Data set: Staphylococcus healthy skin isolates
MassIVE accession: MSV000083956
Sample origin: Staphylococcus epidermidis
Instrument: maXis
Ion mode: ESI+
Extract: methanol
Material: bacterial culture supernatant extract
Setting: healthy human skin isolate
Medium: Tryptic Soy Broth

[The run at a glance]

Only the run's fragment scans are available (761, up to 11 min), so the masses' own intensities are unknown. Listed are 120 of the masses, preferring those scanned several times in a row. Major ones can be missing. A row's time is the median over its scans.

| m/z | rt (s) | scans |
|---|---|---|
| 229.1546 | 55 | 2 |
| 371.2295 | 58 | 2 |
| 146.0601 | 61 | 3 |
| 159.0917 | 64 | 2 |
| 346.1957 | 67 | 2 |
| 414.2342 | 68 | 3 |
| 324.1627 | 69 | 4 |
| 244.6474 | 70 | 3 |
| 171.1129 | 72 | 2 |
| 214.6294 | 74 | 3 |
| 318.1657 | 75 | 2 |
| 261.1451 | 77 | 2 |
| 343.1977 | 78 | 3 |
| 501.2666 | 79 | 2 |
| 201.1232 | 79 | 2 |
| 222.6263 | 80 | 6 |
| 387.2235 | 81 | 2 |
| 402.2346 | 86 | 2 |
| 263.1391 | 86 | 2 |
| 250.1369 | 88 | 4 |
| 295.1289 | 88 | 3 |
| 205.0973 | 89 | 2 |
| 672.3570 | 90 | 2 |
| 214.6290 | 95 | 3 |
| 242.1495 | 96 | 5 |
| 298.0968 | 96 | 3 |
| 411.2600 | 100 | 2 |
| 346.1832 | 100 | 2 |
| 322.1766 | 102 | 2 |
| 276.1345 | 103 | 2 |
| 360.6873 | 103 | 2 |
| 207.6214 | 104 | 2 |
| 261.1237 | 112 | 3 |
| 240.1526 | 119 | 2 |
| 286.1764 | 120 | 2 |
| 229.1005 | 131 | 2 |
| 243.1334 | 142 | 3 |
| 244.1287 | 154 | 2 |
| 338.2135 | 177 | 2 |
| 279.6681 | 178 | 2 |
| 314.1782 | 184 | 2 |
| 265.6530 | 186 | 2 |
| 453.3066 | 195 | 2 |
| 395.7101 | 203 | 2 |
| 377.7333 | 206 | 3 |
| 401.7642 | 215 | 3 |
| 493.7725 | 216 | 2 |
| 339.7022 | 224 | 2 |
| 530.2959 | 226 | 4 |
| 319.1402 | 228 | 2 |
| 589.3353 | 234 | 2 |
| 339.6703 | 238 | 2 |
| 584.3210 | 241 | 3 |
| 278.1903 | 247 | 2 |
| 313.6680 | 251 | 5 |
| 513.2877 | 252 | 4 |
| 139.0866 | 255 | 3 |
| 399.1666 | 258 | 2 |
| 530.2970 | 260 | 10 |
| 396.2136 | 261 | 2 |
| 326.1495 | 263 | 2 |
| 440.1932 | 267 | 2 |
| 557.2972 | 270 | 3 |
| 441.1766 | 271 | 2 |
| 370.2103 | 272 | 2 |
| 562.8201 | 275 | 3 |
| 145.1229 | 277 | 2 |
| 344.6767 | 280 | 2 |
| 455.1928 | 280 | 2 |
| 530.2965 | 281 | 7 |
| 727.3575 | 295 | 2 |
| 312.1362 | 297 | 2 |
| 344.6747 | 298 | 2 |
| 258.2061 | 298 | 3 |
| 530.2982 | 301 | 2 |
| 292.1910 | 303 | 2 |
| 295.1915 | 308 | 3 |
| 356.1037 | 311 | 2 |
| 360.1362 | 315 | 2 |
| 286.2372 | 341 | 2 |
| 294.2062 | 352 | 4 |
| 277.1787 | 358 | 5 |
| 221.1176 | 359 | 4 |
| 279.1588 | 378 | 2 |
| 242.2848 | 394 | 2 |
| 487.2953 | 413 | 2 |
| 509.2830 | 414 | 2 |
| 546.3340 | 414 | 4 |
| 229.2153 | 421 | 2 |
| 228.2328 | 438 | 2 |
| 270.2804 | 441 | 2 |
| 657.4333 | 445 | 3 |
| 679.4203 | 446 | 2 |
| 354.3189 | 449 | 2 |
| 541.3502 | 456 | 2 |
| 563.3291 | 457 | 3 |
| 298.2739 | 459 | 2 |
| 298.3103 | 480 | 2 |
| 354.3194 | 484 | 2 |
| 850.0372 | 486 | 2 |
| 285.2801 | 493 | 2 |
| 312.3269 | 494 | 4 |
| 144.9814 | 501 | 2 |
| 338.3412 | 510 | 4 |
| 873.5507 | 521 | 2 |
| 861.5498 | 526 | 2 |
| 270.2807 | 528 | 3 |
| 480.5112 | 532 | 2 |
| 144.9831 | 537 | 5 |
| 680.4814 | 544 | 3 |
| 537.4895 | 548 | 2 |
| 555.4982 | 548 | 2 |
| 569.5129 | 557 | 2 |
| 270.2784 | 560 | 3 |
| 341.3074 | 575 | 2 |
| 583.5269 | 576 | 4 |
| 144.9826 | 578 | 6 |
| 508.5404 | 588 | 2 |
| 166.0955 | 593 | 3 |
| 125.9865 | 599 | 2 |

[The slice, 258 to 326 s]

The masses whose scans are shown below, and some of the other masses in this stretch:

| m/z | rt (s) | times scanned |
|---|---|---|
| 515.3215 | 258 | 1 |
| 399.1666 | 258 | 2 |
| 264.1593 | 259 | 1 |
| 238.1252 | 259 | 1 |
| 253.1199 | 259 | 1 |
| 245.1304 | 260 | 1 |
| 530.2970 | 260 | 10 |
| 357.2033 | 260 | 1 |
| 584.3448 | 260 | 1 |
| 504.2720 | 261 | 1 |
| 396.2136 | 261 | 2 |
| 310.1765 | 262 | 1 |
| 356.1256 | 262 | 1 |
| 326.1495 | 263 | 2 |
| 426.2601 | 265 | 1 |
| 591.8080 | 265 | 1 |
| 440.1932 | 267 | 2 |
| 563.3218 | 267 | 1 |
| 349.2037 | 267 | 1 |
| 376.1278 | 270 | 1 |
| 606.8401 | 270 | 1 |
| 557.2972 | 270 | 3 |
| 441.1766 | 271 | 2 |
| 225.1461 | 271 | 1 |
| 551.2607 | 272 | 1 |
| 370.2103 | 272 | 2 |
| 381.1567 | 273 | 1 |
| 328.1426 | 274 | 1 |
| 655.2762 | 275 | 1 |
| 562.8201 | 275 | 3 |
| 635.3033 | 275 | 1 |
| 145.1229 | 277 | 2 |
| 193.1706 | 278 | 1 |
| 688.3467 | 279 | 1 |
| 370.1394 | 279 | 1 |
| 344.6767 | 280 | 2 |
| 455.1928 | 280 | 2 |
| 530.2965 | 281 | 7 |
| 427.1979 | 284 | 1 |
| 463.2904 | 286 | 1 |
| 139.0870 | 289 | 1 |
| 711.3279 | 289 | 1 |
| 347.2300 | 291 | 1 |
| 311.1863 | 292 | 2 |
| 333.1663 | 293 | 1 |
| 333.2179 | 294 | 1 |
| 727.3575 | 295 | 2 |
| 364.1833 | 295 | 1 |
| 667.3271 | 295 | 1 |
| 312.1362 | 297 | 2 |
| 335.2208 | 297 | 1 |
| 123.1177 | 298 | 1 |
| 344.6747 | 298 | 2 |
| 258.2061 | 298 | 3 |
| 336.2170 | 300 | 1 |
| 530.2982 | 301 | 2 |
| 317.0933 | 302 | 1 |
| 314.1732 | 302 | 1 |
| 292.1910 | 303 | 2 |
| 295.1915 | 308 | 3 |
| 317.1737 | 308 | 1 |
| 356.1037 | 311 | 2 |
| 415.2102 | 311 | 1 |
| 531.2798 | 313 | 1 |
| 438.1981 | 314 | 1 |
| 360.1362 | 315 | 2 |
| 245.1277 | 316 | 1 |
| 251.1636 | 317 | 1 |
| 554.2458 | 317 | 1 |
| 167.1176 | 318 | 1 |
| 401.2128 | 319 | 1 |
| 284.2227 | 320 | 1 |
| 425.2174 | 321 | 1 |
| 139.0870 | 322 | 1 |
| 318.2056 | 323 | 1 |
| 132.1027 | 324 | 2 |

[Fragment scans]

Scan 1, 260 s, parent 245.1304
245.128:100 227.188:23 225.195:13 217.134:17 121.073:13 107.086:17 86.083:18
Ion formula probably C14H17N2O2+. This scan alone may not settle the call. Estimated probability 0.77.
Peak formulas, by exact mass: 107.086 = C8H11+ | 217.134 = C13H17N2O+ (loss of CO) | 245.128 = precursor

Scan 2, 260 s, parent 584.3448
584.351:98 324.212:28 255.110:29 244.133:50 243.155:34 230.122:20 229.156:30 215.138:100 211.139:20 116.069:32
By mass alone: 116.069 C5H10NO2+.

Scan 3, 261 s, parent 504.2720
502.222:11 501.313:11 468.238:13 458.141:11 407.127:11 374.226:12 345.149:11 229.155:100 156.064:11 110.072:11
Ion formula probably C26H38N3O7+. This scan alone may not settle the call. Estimated probability 0.75.
Peak formulas, by exact mass: 110.072 = C5H8N3+ | 156.064 = C7H10NO3+ | 229.155 = C11H21N2O3+ | 345.149 = C23H21O3+
Possible structures for C26H37N3O7 [M+H]+ (probability): 0.10 CCC(C)C(NC(=O)C1CCCN1C(=O)C(NC(=O)c1ccccc1OC(C)=O)C(C)CC)C(=O)O | 0.90 other

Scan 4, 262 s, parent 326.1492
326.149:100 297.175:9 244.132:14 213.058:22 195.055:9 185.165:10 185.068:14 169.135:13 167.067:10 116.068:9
Ion C18H20N3O3+, likely [M+H]+ of C18H19N3O3; structure open. This scan alone may not settle the call. Estimated probability 0.76.
Peak formulas, by exact mass: 195.055 = C12H7N2O+ | 244.132 = C15H18NO2+ (loss of C3H2N2O) | 326.149 = precursor

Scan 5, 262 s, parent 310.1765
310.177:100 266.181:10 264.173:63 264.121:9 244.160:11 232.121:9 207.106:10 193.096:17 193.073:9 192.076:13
Ion formula probably C15H24N3O4+. This ion alone may not settle the call. Estimated probability 0.59.
Peak formulas, by exact mass: 192.076 = C9H10N3O2+ | 193.096 = C10H13N2O2+ | 264.121 = C14H18NO4+ (loss of CH6N2) | 264.173 = C14H22N3O2+ (loss of CH2O2) | 310.177 = precursor

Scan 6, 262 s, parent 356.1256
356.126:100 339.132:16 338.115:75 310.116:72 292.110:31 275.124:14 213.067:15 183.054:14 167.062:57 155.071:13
Mass differences fit H2O to 338.115, CH2O2 + H2O to 292.110.

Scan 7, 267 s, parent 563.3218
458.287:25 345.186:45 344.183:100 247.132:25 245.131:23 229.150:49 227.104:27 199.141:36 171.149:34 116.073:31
No confident match or formula.

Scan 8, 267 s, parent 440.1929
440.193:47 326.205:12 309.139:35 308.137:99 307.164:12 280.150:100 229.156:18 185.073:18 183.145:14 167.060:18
Ion C22H26N5O5+, likely [M+H]+ of C22H25N5O5; structure open. This scan alone may not settle the call. Estimated probability 0.73.
Peak formulas, by exact mass: 167.060 = C11H7N2+ | 185.073 = C11H9N2O+ | 307.164 = C16H23N2O4+ | 440.193 = precursor
Possible structures for C22H25N5O5 [M+H]+ (probability): 0.13 CC(C)CC(NC(=O)c1cc2c(cn1)[nH]c1ccccc12)C(=O)NC(CC(N)=O)C(=O)O (in silico) | 0.87 other

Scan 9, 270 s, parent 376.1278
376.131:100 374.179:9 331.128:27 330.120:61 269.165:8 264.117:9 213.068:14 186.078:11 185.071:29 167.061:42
Mass differences fit CH2O2 to 330.120.

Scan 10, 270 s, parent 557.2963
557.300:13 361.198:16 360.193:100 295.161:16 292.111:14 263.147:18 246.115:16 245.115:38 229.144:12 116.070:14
Ion C29H41N4O7+, likely [M+H]+ of C29H40N4O7; structure open. This scan alone may not settle the call. Estimated probability 0.75.
Peak formulas, by exact mass: 116.070 = C5H10NO2+ | 295.161 = C10H23N4O6+ | 557.300 = precursor

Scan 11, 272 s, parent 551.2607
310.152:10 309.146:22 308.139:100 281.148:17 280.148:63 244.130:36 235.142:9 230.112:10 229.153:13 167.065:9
Ion C28H35N6O6+, likely [M+H]+ of C28H34N6O6; structure open. Estimated probability 0.87. Class: Carboxylic acids and derivatives. This scan alone may not settle the call.
Peak formulas, by exact mass: 229.153 = C11H21N2O3+ | 230.112 = C9H16N3O4+ | 280.148 = C10H22N3O6+ | 308.139 = C18H18N3O2+

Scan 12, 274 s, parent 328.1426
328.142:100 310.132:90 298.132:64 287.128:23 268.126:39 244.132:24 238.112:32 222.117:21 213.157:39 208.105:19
Mass differences fit H2O to 310.132, CH2O to 298.132.

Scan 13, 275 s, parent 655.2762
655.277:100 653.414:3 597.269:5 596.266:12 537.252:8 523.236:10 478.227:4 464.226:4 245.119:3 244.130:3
Mass differences fit C5H8O4 to 523.236.

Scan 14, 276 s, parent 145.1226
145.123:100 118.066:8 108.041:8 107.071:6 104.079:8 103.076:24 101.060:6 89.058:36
Ion C8H17O2+, likely [M+H]+ of C8H16O2; structure open. Estimated probability 0.95.
Peak formulas, by exact mass: 101.060 = C5H9O2+ (loss of C3H8) | 103.076 = C5H11O2+ (loss of C3H6) | 145.123 = precursor

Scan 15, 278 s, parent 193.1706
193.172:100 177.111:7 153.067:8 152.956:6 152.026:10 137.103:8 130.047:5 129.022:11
Ion formula probably C12H21N2+. This scan alone may not settle the call.

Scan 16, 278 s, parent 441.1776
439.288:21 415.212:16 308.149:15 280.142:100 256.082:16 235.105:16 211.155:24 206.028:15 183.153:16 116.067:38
Level 4: C20H21FN8O3 | [M+H]+.

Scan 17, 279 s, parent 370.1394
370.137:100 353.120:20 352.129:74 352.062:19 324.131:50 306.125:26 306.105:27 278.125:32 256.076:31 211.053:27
Mass differences fit H2O to 352.129, CH2O2 + H2O to 306.125.

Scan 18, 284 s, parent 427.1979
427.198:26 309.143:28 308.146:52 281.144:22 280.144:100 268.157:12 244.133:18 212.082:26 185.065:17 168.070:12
Ion C22H27N4O5+, likely [M+H]+ of C22H26N4O5; structure open. This scan alone may not settle the call. Estimated probability 0.72.
Peak formulas, by exact mass: 185.065 = C6H9N4O3+ | 212.082 = C12H10N3O+ | 244.133 = C15H18NO2+ | 280.144 = C17H18N3O+ | 308.146 = C16H22NO5+ | 309.143 = C15H21N2O5+ | 427.198 = precursor
Possible structures for C22H26N4O5 [M+H]+ (probability): 0.05 CC(C)CC(NC(=O)c1cc2c(cn1)[nH]c1ccccc12)C(=O)NC(C(=O)O)C(C)O | 0.05 CCC(C)C(NC(=O)c1cc2c(cn1)[nH]c1ccccc12)C(=O)NC(C(=O)O)C(C)O | 0.90 other

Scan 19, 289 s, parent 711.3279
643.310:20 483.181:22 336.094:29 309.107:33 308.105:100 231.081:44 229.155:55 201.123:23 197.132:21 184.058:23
No confident match or formula.

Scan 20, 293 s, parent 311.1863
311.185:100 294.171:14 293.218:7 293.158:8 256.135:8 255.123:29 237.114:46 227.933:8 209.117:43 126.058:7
Ion formula probably C17H27O5+. This scan alone may not settle the call.

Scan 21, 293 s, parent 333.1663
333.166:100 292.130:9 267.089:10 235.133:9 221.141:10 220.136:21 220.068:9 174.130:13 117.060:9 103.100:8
Ion formula probably C17H26NaO5+. This ion alone may not settle the call.

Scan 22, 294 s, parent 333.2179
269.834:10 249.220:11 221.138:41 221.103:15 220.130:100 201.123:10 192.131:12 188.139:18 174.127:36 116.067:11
Ion C19H29N2O3+, likely [M+H]+ of C19H28N2O3; structure open. This scan alone may not settle the call. Estimated probability 0.71.
Peak formulas, by exact mass: 174.127 = C12H16N+ | 201.123 = C9H17N2O3+ | 249.220 = C17H29O+ (loss of C2N2O2)

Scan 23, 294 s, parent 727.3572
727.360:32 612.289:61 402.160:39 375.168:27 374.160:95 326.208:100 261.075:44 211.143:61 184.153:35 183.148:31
Not annotated.

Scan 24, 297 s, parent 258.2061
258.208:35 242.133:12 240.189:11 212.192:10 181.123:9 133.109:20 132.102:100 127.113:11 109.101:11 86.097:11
Ion C14H28NO3+, likely [M+H]+ of C14H27NO3; structure open. Estimated probability 0.96. Class: Carboxylic acids and derivatives.
Peak formulas, by exact mass: 86.097 = C5H12N+ | 109.101 = C8H13+ | 127.113 = C8H15O+ | 132.102 = C6H14NO2+ | 181.123 = C11H17O2+ | 258.208 = precursor
Possible structures for C14H27NO3 [M+H]+ (probability): 0.14 Leu-C8:0, CCCCCCCC(=O)NC(CC(C)C)C(=O)O | 0.09 3-methyl-2-(octanoylamino)pentanoic acid, CCCCCCCC(=O)NC(C(=O)O)C(C)CC (in silico) | 0.77 other

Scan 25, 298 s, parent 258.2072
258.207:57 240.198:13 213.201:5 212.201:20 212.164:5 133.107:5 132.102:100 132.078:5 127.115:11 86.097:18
Ion C14H28NO3+, likely [M+H]+ of C14H27NO3; structure open. Estimated probability 0.95. Class: Carboxylic acids and derivatives.
Peak formulas, by exact mass: 86.097 = C5H12N+ | 132.102 = C6H14NO2+ | 212.164 = C12H22NO2+ (loss of C2H6O) | 212.201 = C13H26NO+ (loss of CH2O2) | 240.198 = C14H26NO2+ (loss of H2O) | 258.207 = precursor
Possible structures for C14H27NO3 [M+H]+ (probability): 0.14 Leu-C8:0, CCCCCCCC(=O)NC(CC(C)C)C(=O)O | 0.06 3-methyl-2-(octanoylamino)pentanoic acid, CCCCCCCC(=O)NC(C(=O)O)C(C)CC (in silico) | 0.80 other

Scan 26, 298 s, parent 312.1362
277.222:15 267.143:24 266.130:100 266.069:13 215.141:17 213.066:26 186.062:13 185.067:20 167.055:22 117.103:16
Ion formula probably C17H18N3O3+. This scan alone may not settle the call.

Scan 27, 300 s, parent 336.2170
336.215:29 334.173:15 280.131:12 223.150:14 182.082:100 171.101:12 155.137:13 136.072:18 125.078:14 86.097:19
[M+H]+ of C19H29NO4; probably C10:0 N-Acyl Tyrosine, CCCCCCCCCC(=O)NC(Cc1ccc(O)cc1)C(=O)O or a near isomer. Estimated probability 0.79.
Peak formulas, by exact mass: 86.097 = C5H12N+ | 171.101 = C9H15O3+ | 182.082 = C9H12NO3+ | 223.150 = C17H19+ | 336.215 = precursor
Possible structures for C19H29NO4 [M+H]+ (probability): 0.39 C10:0 N-Acyl Tyrosine, CCCCCCCCCC(=O)NC(Cc1ccc(O)cc1)C(=O)O | 0.61 other

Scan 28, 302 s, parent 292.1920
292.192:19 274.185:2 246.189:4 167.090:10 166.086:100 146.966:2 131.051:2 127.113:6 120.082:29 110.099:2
Ion C17H26NO3+, likely [M+H]+ of C17H25NO3; structure open. Estimated probability 0.91. Class: Carboxylic acids and derivatives. This scan alone may not settle the call.
Peak formulas, by exact mass: 120.082 = C8H10N+ | 127.113 = C8H15O+ | 166.086 = C9H12NO2+ | 292.192 = precursor
Possible structures for C17H25NO3 [M+H]+ (probability): 0.17 Phe-C8:0, CCCCCCCC(=O)NC(Cc1ccccc1)C(=O)O | 0.83 other

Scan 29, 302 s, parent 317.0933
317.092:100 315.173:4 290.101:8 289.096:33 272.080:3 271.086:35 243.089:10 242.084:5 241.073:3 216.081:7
Ion C19H13N2O3+, likely [M+H]+ of C19H12N2O3; structure open. Estimated probability 0.91.
Peak formulas, by exact mass: 216.081 = C16H10N+ | 243.089 = C17H11N2+ (loss of C2H2O3) | 271.086 = C18H11N2O+ (loss of CH2O2) | 289.096 = C18H13N2O2+ (loss of CO) | 317.092 = precursor
Possible structures for C19H12N2O3 [M+H]+ (probability): 0.16 1-benzoyl-9H-pyrido[3,4-b]indole-3-carboxylic acid, O=C(O)c1cc2c([nH]c3ccccc32)c(C(=O)c2ccccc2)n1 | 0.84 other

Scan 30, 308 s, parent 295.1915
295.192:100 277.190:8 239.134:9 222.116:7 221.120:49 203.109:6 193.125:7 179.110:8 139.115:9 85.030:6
Ion formula C17H27O4+; adduct and structure open. This scan alone may not settle the call.

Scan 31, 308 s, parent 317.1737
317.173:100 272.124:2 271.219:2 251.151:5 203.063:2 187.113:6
Ion formula C17H26NaO4+; adduct and structure open. This ion alone may not settle the call.

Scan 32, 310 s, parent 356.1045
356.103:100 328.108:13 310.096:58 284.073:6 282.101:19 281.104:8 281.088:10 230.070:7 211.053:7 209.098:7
Ion C21H14N3O3+, likely [M+H]+ of C21H13N3O3; structure open. This scan alone may not settle the call. Estimated probability 0.71.
Peak formulas, by exact mass: 230.070 = C15H8N3+ | 281.104 = C20H13N2+ (loss of CHNO3) | 282.101 = C19H12N3+ (loss of C2H2O3) | 284.073 = C19H10NO2+ (loss of C2H4N2O) | 310.096 = C20H12N3O+ (loss of CH2O2) | 328.108 = C20H14N3O2+ (loss of CO) | 356.103 = precursor

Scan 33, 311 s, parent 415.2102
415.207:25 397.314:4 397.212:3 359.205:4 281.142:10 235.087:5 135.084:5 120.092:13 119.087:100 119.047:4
Ion C24H31O6+, likely [M+H]+ of C24H30O6; structure open. Estimated probability 0.81.
Peak formulas, by exact mass: 119.047 = C8H7O+ | 119.087 = C9H11+ | 415.207 = precursor

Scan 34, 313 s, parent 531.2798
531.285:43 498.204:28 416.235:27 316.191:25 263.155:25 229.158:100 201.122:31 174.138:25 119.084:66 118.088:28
By mass alone: 118.088 C5H12NO2+.

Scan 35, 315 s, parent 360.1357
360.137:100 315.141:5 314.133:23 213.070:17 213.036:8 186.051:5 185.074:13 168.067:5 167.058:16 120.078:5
Ion formula C21H18N3O3+; adduct and structure open. This scan alone may not settle the call.

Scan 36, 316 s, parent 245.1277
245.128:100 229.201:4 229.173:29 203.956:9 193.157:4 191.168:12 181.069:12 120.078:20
Ion formula probably C14H17N2O2+. This scan alone may not settle the call.

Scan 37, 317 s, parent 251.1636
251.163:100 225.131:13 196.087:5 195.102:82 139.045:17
Ion formula probably C15H23O3+. Estimated probability 0.89.
Peak formulas, by exact mass: 195.102 = C11H15O3+ (loss of C4H8) | 251.163 = precursor

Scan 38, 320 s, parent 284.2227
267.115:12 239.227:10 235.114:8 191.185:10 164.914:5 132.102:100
Ion formula probably C16H30NO3+. This scan alone may not settle the call. Estimated probability 0.76.
Peak formulas, by exact mass: 132.102 = C6H14NO2+

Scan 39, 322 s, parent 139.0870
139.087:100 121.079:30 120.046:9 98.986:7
Ion formula C7H11N2O+; adduct and structure open. This scan alone may not settle the call.

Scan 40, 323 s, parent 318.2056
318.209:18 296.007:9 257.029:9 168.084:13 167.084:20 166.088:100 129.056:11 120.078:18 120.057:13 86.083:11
Ion formula probably C19H28NO3+. Estimated probability 0.81. Class: Carboxylic acids and derivatives.
Peak formulas, by exact mass: 166.088 = C9H12NO2+ | 167.084 = C13H11+ | 318.209 = precursor

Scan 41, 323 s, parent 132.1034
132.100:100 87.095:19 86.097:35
Ion C6H14NO2+, likely [M+H]+ of C6H13NO2; structure open. Estimated probability 0.98. Class: Carboxylic acids and derivatives.
Peak formulas, by exact mass: 86.097 = C5H12N+ (loss of CH2O2) | 132.100 = precursor
Possible structures for C6H13NO2 [M+H]+ (probability): 0.09 Leucine, CC(C)CC(N)C(=O)O | 0.08 Isoleucine, CCC(C)C(N)C(=O)O | 0.83 other

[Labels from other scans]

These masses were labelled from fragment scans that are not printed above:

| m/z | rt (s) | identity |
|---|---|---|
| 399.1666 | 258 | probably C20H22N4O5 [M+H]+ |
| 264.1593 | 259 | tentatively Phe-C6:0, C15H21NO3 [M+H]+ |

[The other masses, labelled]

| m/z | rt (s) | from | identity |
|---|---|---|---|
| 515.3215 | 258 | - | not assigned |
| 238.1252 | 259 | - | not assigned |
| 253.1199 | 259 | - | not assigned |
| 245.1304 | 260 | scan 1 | tentatively C14H17N2O2+ |
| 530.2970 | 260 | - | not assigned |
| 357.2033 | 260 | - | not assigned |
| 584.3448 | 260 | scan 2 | not assigned |
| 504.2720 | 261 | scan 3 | tentatively C26H38N3O7+ |
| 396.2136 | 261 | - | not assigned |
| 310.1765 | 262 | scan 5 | tentatively C15H24N3O4+ |
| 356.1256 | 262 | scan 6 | not assigned |
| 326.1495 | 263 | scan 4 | probably C18H19N3O3 [M+H]+ |
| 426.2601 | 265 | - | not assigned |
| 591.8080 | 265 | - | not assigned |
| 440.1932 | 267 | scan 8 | probably C22H25N5O5 [M+H]+ |
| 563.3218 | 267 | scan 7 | not assigned |
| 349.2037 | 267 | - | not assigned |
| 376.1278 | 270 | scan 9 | not assigned |
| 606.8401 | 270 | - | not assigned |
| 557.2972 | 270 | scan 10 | probably C29H40N4O7 [M+H]+ |
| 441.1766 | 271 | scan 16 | probably C20H21FN8O3 [M+H]+ |
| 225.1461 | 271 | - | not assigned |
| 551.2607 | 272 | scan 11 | probably C28H34N6O6 [M+H]+ |
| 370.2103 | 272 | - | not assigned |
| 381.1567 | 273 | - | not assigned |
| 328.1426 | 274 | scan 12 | not assigned |
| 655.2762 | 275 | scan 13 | not assigned |
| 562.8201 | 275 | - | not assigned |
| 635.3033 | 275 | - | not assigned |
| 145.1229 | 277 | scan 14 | probably C8H16O2 [M+H]+ |
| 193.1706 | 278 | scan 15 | tentatively C12H21N2+ |
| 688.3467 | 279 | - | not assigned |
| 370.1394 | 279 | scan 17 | not assigned |
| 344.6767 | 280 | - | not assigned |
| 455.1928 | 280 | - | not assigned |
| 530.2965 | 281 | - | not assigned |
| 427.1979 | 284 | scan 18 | probably C22H26N4O5 [M+H]+ |
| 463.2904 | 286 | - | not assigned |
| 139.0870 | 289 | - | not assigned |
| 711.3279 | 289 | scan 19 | not assigned |
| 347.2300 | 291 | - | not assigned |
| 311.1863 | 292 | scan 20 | tentatively C17H27O5+ |
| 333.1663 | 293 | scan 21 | tentatively C17H26NaO5+ |
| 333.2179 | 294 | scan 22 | probably C19H28N2O3 [M+H]+ |
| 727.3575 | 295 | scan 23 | not assigned |
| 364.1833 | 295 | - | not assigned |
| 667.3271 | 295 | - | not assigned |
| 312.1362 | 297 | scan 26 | tentatively C17H18N3O3+ |
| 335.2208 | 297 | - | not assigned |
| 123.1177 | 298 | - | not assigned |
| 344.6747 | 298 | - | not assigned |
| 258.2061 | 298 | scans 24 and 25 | probably C14H27NO3 [M+H]+ |
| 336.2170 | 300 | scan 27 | likely C10:0 N-Acyl Tyrosine or an isomer, C19H29NO4 [M+H]+ |
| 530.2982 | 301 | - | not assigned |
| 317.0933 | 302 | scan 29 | probably C19H12N2O3 [M+H]+ |
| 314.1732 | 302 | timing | probably [M+Na]+ of the molecule that gives 292.1910 (C17H25NO3) |
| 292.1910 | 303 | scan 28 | probably C17H25NO3 [M+H]+ |
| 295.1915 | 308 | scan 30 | probably C17H27O4+ |
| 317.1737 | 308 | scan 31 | probably C17H26NaO4+ |
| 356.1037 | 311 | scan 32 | probably C21H13N3O3 [M+H]+ |
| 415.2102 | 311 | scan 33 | probably C24H30O6 [M+H]+ |
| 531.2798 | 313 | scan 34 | not assigned |
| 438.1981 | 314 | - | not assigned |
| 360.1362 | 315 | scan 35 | probably C21H18N3O3+ |
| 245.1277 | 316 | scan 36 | tentatively C14H17N2O2+ |
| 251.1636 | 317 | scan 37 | tentatively C15H23O3+ |
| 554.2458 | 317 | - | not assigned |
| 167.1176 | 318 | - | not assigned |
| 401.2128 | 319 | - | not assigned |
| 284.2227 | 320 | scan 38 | tentatively C16H30NO3+ |
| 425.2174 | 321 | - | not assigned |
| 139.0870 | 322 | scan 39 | probably C7H11N2O+ |
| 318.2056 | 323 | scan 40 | tentatively C19H28NO3+ |
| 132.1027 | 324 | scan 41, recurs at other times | probably C6H13NO2 [M+H]+ (perhaps background, or a peak's tail) |

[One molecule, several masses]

- At 303 s, 2 masses probably come from one molecule, C17H25NO3: 292.1910 [M+H]+ and 314.1732 [M+Na]+.